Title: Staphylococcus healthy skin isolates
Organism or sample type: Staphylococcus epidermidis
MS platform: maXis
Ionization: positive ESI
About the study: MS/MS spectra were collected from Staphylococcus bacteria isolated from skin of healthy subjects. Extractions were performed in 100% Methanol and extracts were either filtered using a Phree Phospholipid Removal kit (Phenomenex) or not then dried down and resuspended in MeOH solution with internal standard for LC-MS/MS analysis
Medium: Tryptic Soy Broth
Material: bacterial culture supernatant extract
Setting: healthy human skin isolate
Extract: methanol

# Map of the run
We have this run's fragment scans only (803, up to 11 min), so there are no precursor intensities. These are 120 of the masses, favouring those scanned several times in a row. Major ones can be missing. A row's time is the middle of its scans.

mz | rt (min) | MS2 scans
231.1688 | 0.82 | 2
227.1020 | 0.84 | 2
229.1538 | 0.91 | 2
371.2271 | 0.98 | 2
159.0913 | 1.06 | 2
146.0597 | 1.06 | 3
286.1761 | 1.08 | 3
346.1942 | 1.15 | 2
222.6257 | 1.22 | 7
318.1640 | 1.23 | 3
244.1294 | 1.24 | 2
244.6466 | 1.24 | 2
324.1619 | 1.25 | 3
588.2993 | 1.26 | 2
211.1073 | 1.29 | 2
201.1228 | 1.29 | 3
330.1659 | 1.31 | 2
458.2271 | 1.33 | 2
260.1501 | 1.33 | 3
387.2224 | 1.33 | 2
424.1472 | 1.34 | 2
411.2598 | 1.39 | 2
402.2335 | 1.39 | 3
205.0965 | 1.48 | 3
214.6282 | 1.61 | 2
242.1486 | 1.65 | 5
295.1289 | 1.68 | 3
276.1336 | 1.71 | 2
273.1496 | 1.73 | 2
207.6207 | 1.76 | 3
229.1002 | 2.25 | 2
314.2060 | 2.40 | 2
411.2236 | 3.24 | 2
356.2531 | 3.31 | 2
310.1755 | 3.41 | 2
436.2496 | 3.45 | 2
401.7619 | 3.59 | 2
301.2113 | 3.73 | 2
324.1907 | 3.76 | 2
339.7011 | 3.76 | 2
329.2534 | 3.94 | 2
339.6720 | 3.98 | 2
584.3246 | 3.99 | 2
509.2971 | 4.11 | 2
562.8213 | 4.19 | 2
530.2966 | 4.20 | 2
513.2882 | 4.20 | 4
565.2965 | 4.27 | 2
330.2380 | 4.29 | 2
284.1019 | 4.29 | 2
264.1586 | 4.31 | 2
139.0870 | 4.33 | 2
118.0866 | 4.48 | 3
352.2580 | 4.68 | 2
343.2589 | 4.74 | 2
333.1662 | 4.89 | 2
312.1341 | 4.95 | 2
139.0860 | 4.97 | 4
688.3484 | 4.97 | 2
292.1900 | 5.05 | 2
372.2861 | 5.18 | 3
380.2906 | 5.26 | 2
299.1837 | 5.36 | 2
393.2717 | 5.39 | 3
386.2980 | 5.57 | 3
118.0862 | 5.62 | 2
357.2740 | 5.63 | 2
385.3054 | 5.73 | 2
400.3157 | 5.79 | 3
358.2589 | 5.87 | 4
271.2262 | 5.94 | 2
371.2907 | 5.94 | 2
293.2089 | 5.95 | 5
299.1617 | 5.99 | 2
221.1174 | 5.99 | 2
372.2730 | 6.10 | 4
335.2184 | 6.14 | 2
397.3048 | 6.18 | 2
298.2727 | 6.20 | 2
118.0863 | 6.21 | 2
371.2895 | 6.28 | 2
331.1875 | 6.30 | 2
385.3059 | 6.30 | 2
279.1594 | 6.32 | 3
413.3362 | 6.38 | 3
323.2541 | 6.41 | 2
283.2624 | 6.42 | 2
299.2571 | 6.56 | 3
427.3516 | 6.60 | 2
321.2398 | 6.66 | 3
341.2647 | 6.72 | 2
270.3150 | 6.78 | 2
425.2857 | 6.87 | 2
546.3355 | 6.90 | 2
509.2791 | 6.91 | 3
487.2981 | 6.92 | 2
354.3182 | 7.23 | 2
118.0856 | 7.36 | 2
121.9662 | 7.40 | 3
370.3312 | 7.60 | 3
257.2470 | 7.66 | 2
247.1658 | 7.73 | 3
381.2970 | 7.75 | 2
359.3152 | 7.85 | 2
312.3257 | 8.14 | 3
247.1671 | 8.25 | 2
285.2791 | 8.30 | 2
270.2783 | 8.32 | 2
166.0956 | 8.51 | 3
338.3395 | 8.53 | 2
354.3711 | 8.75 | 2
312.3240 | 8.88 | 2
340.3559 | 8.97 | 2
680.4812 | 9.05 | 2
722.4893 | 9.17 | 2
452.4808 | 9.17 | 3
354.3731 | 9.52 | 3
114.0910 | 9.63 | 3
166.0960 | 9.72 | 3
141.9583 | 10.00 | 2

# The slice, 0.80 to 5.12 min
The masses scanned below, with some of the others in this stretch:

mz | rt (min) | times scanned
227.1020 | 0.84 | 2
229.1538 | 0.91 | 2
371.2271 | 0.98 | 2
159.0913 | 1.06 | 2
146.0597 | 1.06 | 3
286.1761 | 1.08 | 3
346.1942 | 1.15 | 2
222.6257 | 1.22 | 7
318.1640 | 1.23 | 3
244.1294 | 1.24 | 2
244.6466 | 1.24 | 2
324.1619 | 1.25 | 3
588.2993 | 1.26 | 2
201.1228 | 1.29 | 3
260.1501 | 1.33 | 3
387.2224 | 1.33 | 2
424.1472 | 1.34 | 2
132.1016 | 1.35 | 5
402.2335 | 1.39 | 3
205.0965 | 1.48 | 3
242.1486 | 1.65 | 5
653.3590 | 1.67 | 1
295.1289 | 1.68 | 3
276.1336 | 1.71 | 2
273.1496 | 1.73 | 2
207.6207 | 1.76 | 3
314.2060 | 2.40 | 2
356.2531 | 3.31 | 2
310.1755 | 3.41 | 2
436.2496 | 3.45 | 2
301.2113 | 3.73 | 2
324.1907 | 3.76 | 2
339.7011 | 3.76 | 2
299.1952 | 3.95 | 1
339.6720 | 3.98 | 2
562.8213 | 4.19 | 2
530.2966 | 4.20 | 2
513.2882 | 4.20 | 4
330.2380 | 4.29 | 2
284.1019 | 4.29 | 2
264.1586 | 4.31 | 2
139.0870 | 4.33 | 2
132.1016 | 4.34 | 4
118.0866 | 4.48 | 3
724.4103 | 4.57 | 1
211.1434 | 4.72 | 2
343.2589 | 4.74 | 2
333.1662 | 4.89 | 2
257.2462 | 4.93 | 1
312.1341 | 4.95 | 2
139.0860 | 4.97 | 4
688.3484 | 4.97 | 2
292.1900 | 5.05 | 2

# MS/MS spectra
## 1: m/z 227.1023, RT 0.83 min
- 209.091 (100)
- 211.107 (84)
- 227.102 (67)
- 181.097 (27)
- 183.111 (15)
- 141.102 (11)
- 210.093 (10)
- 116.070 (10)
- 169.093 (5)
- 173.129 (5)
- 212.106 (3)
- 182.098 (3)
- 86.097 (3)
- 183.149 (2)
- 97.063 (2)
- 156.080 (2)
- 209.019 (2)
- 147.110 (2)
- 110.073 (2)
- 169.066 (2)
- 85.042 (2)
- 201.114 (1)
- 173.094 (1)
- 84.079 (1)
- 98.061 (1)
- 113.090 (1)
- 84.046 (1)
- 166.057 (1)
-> Ion formula probably C10H15N2O4+.
Peak formulas, by exact mass:
- m/z 227.102 precursor
- m/z 209.091 C10H13N2O3+ (H2O lost)
- m/z 183.111 C9H15N2O2+ (CO2 lost)
- m/z 181.097 C9H13N2O2+ (CH2O2 lost)
- m/z 141.102 C7H13N2O+ (C3H2O3 lost)
- m/z 116.070 C5H10NO2+

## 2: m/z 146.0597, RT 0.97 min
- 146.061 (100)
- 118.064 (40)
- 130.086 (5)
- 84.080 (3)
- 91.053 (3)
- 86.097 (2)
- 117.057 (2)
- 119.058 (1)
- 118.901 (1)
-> Ion formula C9H8NO+; adduct and structure open.
Peak formulas, by exact mass:
- m/z 146.061 precursor
- m/z 118.064 C8H8N+ (CO lost)
- m/z 91.053 C7H7+ (C2HNO lost)

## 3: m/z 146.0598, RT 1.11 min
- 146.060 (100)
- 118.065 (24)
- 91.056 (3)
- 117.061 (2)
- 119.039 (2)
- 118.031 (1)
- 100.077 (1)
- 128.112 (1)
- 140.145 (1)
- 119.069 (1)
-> Ion formula C9H8NO+; adduct and structure open.
Peak formulas, by exact mass:
- m/z 146.060 precursor
- m/z 118.065 C8H8N+ (CO lost)
- m/z 118.031 C7H4NO+ (C2H4 lost)
- m/z 91.056 C7H7+ (C2HNO lost)

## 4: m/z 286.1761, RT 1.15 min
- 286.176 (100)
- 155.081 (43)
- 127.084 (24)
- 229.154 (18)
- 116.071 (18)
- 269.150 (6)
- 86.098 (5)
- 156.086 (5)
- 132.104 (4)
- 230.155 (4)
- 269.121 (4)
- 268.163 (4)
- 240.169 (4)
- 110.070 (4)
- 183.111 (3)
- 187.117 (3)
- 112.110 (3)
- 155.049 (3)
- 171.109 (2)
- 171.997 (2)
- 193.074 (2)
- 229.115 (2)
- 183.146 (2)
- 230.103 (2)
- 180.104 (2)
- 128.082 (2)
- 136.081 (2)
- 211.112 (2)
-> Likely formula C13H23N3O4 ([M+H]+, ion C13H24N3O4+).
Peak formulas, by exact mass:
- m/z 286.176 precursor
- m/z 269.150 C13H21N2O4+ (NH3 lost)
- m/z 268.163 C13H22N3O3+ (H2O lost)
- m/z 240.169 C12H22N3O2+ (CH2O2 lost)
- m/z 229.154 C11H21N2O3+ (C2H3NO lost)
- m/z 183.111 C9H15N2O2+
- m/z 180.104 C10H14NO2+
- m/z 155.081 C7H11N2O2+
- m/z 155.049 C11H7O+
- m/z 128.082 C5H10N3O+
- m/z 116.071 C5H10NO2+
- m/z 110.070 C5H8N3+
Structure candidates for C13H23N3O4 [M+H]+, most likely first:
- Gly-Pro-Ile, CCC(C)C(NC(=O)C1CCCN1C(=O)CN)C(=O)O, p=0.20
- Gly-Pro-Leu, CC(C)CC(NC(=O)C1CCCN1C(=O)CN)C(=O)O, p=0.17
- not listed, p=0.63

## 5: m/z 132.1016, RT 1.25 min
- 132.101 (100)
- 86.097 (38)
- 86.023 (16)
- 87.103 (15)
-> Likely formula C6H13NO2 ([M+H]+, ion C6H14NO2+).
Peak formulas, by exact mass:
- m/z 132.101 precursor
- m/z 86.097 C5H12N+ (CH2O2 lost)

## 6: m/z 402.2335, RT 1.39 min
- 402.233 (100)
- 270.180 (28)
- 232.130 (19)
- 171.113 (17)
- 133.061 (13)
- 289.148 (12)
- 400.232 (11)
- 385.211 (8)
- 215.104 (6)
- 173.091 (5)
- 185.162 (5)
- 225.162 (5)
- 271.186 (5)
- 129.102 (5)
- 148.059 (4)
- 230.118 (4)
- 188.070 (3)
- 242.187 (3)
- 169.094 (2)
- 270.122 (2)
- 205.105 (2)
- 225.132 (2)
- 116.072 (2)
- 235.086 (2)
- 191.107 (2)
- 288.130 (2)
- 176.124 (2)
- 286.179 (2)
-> Likely formula C17H31N5O6 ([M+H]+, ion C17H32N5O6+).
Peak formulas, by exact mass:
- m/z 402.233 precursor
- m/z 385.211 C17H29N4O6+ (NH3 lost)
- m/z 289.148 C11H21N4O5+
- m/z 288.130 C10H18N5O5+
- m/z 242.187 C12H24N3O2+
- m/z 232.130 C9H18N3O4+
- m/z 230.118 C14H16NO2+
- m/z 225.162 C12H21N2O2+
- m/z 215.104 C9H15N2O4+
- m/z 191.107 C12H15O2+
- m/z 188.070 C11H10NO2+
- m/z 173.091 C7H13N2O3+
- m/z 171.113 C8H15N2O2+
- m/z 148.059 C5H10NO4+
- m/z 133.061 C4H9N2O3+
- m/z 129.102 C6H13N2O+
- m/z 116.072 C5H10NO2+

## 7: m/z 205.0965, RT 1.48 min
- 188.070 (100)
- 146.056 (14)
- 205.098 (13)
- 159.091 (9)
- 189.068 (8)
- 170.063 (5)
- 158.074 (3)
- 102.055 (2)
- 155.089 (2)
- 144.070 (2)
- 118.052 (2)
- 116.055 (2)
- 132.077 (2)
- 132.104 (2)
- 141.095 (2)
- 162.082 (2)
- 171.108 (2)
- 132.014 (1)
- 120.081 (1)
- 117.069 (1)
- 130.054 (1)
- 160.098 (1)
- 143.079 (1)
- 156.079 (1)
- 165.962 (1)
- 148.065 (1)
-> [M+H]+, C11H12N2O2, NC(Cc1c[nH]c2ccccc12)C(=O)O, Tryptophan [level 2] Alternative with the same formula: O=C(O)CNCc1c[nH]c2ccccc12.
Peak formulas, by exact mass:
- m/z 205.098 precursor
- m/z 188.070 C11H10NO2+ (NH3 lost)
- m/z 159.091 C10H11N2+ (CH2O2 lost)

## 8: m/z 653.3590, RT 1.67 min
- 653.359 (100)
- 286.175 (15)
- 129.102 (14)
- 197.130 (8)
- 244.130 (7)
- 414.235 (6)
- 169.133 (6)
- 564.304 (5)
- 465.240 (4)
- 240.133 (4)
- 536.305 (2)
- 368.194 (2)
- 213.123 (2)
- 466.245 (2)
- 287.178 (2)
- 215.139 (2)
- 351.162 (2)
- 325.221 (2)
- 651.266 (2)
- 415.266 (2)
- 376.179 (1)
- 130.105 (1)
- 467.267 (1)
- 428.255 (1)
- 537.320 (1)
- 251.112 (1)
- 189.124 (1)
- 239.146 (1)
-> Likely formula C29H48N8O9 ([M+H]+, ion C29H49N8O9+).
Peak formulas, by exact mass:
- m/z 653.359 precursor
- m/z 564.304 C27H42N5O8+ (C2H7N3O lost)
- m/z 240.133 C11H18N3O3+
- m/z 239.146 C6H19N6O4+
- m/z 215.139 C10H19N2O3+
- m/z 213.123 C10H17N2O3+
- m/z 197.130 C10H17N2O2+
- m/z 189.124 C8H17N2O3+
- m/z 169.133 C9H17N2O+
- m/z 129.102 C6H13N2O+

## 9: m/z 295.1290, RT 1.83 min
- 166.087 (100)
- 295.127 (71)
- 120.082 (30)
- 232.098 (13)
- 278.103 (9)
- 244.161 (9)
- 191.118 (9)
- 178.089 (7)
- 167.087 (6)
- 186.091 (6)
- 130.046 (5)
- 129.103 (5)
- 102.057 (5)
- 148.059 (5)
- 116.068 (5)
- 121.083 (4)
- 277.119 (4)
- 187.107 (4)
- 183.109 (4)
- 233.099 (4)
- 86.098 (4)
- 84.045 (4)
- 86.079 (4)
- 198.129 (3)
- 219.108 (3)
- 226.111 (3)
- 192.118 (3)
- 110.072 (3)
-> [M+H]+ of C14H18N2O5. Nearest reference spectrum Glutamylphenylalanine, NC(CCC(=O)NC(Cc1ccccc1)C(=O)O)C(=O)O; the fit is partial, so an isomer is as likely.
Peak formulas, by exact mass:
- m/z 295.127 precursor
- m/z 278.103 C14H16NO5+ (NH3 lost)
- m/z 277.119 C14H17N2O4+ (H2O lost)
- m/z 232.098 C13H14NO3+ (CH5NO2 lost)
- m/z 186.091 C12H12NO+
- m/z 166.087 C9H12NO2+
- m/z 120.082 C8H10N+
- m/z 84.045 C4H6NO+

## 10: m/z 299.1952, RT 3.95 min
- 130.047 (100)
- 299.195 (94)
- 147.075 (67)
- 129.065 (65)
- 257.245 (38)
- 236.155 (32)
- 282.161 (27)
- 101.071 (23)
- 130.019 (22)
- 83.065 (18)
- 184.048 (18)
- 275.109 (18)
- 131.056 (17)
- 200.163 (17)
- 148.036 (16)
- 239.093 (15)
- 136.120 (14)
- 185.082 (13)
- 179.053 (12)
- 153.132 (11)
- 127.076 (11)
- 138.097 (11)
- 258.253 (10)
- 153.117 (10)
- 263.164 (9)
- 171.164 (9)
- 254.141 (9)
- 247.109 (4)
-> Likely formula C15H26N2O4 ([M+H]+, ion C15H27N2O4+).

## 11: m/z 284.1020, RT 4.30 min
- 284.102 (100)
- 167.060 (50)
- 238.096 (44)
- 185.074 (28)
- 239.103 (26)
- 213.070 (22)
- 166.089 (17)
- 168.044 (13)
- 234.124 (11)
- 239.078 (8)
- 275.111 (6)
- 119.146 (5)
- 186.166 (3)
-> Likely formula C15H13N3O3 ([M+H]+, ion C15H14N3O3+).
Peak formulas, by exact mass:
- m/z 284.102 precursor
- m/z 238.096 C14H12N3O+ (CH2O2 lost)
- m/z 168.044 C11H6NO+
- m/z 167.060 C11H7N2+
Structure candidates for C15H13N3O3 [M+H]+, most likely first:
- 2-(9H-pyrido[3,4-b]indole-3-carbonylamino)propanoic acid, CC(NC(=O)c1cc2c(cn1)[nH]c1ccccc12)C(=O)O, p=0.44
- not listed, p=0.56

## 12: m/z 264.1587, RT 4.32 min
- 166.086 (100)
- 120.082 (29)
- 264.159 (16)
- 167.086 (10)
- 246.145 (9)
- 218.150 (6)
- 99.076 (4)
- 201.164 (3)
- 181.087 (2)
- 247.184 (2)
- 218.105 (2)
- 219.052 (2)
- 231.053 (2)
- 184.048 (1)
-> Level 3: C15H21NO3 | [M+H]+ | Phe-C6:0 or isomer | CCCCCC(=O)NC(Cc1ccccc1)C(=O)O.
Peak formulas, by exact mass:
- m/z 264.159 precursor
- m/z 167.086 C13H11+
- m/z 166.086 C9H12NO2+ (C6H10O lost)
- m/z 120.082 C8H10N+

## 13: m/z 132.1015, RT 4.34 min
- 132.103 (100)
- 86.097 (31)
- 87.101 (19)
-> Likely formula C6H13NO2 ([M+H]+, ion C6H14NO2+).
Peak formulas, by exact mass:
- m/z 132.103 precursor
- m/z 86.097 C5H12N+ (CH2O2 lost)
Structure candidates for C6H13NO2 [M+H]+, most likely first:
- Leucine, CC(C)CC(N)C(=O)O, p=0.30
- Isoleucine, CCC(C)C(N)C(=O)O, p=0.07
- not listed, p=0.63

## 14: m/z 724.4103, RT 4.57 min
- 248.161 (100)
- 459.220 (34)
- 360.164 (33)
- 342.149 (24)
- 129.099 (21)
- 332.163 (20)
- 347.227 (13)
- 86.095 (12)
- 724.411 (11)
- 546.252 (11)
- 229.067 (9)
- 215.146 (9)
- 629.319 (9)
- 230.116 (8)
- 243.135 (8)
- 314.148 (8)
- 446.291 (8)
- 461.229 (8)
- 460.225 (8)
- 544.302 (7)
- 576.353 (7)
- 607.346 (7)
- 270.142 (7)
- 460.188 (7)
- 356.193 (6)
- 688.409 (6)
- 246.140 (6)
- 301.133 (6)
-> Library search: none. Candidate ion formulas, none certain: C34H62NO15+ 0.15. By mass alone: 86.095 C5H12N+.

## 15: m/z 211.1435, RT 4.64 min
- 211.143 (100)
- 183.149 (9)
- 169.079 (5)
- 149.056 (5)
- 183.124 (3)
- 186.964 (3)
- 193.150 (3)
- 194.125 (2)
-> Likely formula C11H18N2O2 ([M+H]+, ion C11H19N2O2+).

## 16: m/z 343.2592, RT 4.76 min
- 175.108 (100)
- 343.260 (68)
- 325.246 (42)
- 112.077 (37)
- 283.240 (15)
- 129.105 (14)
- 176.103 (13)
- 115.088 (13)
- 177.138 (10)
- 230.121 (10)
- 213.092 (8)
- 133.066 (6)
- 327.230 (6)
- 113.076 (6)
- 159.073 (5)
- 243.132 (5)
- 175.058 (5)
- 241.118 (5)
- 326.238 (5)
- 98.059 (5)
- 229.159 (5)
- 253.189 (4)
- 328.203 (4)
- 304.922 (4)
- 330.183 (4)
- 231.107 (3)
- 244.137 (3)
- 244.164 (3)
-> Ion formula probably C18H35N2O4+. This scan alone may not settle the call.
Peak formulas, by exact mass:
- m/z 343.260 precursor
- m/z 327.230 C17H31N2O4+ (CH4 lost)
- m/z 325.246 C18H33N2O3+ (H2O lost)
- m/z 283.240 C16H31N2O2+ (C2H4O2 lost)
- m/z 253.189 C14H25N2O2+ (C4H10O2 lost)
- m/z 243.132 C11H19N2O4+
- m/z 229.159 C16H21O+
- m/z 177.138 C11H17N2+
- m/z 175.108 C7H15N2O3+
- m/z 133.066 C9H9O+
- m/z 115.088 C5H11N2O+
- m/z 112.077 C6H10NO+
- m/z 98.059 C5H8NO+

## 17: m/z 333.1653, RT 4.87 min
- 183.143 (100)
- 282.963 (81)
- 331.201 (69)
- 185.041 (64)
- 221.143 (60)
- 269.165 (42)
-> Ion formula probably C17H26NaO5+. Another ion of the same compound would help confirm this.

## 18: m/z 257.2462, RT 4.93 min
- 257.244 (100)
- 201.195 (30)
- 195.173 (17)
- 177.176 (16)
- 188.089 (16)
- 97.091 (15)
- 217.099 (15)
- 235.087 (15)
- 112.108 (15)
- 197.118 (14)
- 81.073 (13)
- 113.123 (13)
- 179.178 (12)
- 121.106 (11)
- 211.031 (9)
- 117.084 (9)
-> Ion formula probably C16H33O2+. This scan alone may not settle the call. Much of the strong signal is not assigned to this ion.

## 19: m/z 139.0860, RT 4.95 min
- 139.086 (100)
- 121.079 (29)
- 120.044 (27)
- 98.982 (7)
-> Ion formula C7H11N2O+; adduct and structure open. This scan alone may not settle the call.

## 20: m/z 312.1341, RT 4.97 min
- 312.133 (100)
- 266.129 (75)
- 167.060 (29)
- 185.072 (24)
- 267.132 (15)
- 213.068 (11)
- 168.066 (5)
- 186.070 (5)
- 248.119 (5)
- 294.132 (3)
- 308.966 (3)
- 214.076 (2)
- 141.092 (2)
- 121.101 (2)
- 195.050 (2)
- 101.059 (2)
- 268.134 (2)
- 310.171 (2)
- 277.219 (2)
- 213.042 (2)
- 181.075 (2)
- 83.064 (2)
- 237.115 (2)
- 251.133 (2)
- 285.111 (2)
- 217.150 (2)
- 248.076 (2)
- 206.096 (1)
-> Tentatively CC(C)C(NC(=O)c1cc2c(cn1)[nH]c1ccccc12)C(=O)O (C17H17N3O3, [M+H]+).
Peak formulas, by exact mass:
- m/z 312.133 precursor
- m/z 266.129 C16H16N3O+ (CH2O2 lost)
- m/z 248.119 C16H14N3+ (CH2O2 + H2O lost)
- m/z 213.068 C12H9N2O2+ (C5H9NO lost)
- m/z 185.072 C11H9N2O+
- m/z 167.060 C11H7N2+
Structure candidates for C17H17N3O3 [M+H]+, most likely first:
- CC(C)C(NC(=O)c1cc2c(cn1)[nH]c1ccccc12)C(=O)O, p=0.55
- CC(C)C(NC(=O)c1nccc2c1[nH]c1ccccc12)C(=O)O (in silico), p=0.05
- not listed, p=0.40

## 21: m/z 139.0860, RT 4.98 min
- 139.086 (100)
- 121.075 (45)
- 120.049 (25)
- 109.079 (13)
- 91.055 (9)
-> Likely formula C7H10N2O ([M+H]+, ion C7H11N2O+).

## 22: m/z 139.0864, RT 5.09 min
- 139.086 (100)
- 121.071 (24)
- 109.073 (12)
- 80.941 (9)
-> Ion formula probably C7H11N2O+.

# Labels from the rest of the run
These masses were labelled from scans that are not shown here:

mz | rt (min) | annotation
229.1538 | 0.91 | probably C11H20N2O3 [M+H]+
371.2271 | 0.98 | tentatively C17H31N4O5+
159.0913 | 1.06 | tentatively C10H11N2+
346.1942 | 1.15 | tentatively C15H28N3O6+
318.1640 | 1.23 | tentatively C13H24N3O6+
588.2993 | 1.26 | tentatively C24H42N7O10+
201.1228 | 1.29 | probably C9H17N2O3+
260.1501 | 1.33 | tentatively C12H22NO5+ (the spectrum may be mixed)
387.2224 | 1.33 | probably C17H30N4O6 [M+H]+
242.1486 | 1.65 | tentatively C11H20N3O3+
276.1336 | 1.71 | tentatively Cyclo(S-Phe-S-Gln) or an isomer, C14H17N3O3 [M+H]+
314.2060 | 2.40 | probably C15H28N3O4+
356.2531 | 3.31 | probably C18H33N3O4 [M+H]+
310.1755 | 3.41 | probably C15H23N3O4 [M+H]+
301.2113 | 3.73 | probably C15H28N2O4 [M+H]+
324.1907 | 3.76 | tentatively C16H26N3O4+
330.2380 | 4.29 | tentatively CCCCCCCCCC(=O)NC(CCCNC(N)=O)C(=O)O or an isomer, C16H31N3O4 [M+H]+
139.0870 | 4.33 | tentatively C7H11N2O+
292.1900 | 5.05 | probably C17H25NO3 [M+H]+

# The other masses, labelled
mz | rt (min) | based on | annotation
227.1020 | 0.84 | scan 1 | tentatively C10H15N2O4+
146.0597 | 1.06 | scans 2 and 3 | C9H8NO+
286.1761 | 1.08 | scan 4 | probably C13H23N3O4 [M+H]+
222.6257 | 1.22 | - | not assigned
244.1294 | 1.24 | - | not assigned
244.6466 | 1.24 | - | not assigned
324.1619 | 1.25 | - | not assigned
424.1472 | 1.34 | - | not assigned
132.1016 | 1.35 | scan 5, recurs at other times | probably C6H13NO2 [M+H]+ (perhaps background, or a peak's tail)
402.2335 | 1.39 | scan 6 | probably C17H31N5O6 [M+H]+
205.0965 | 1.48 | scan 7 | putatively Tryptophan or an isomer, C11H12N2O2 [M+H]+
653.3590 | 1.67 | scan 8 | probably C29H48N8O9 [M+H]+
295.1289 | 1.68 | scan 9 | tentatively Glutamylphenylalanine or an isomer, C14H18N2O5 [M+H]+
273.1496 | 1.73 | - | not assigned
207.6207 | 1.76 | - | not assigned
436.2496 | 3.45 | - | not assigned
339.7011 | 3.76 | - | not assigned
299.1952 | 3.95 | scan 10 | probably C15H26N2O4 [M+H]+
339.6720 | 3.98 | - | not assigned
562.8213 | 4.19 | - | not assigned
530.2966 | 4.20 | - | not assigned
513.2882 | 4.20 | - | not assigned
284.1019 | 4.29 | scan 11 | probably C15H13N3O3 [M+H]+
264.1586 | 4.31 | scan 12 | tentatively Phe-C6:0 or an isomer, C15H21NO3 [M+H]+
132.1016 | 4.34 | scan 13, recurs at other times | probably C6H13NO2 [M+H]+ (perhaps background, or a peak's tail)
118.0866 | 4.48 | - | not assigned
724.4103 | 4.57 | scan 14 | not assigned
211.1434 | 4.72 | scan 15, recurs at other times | probably C11H18N2O2 [M+H]+ (perhaps background, or a peak's tail)
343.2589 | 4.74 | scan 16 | tentatively C18H35N2O4+
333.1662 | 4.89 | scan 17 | tentatively C17H26NaO5+
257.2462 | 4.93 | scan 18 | tentatively C16H33O2+ (the spectrum may be mixed)
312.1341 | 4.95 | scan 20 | tentatively CC(C)C(NC(=O)c1cc2c(cn1)[nH]c1ccccc12)C(=O)O, C17H17N3O3 [M+H]+
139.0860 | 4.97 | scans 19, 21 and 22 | probably C7H10N2O [M+H]+
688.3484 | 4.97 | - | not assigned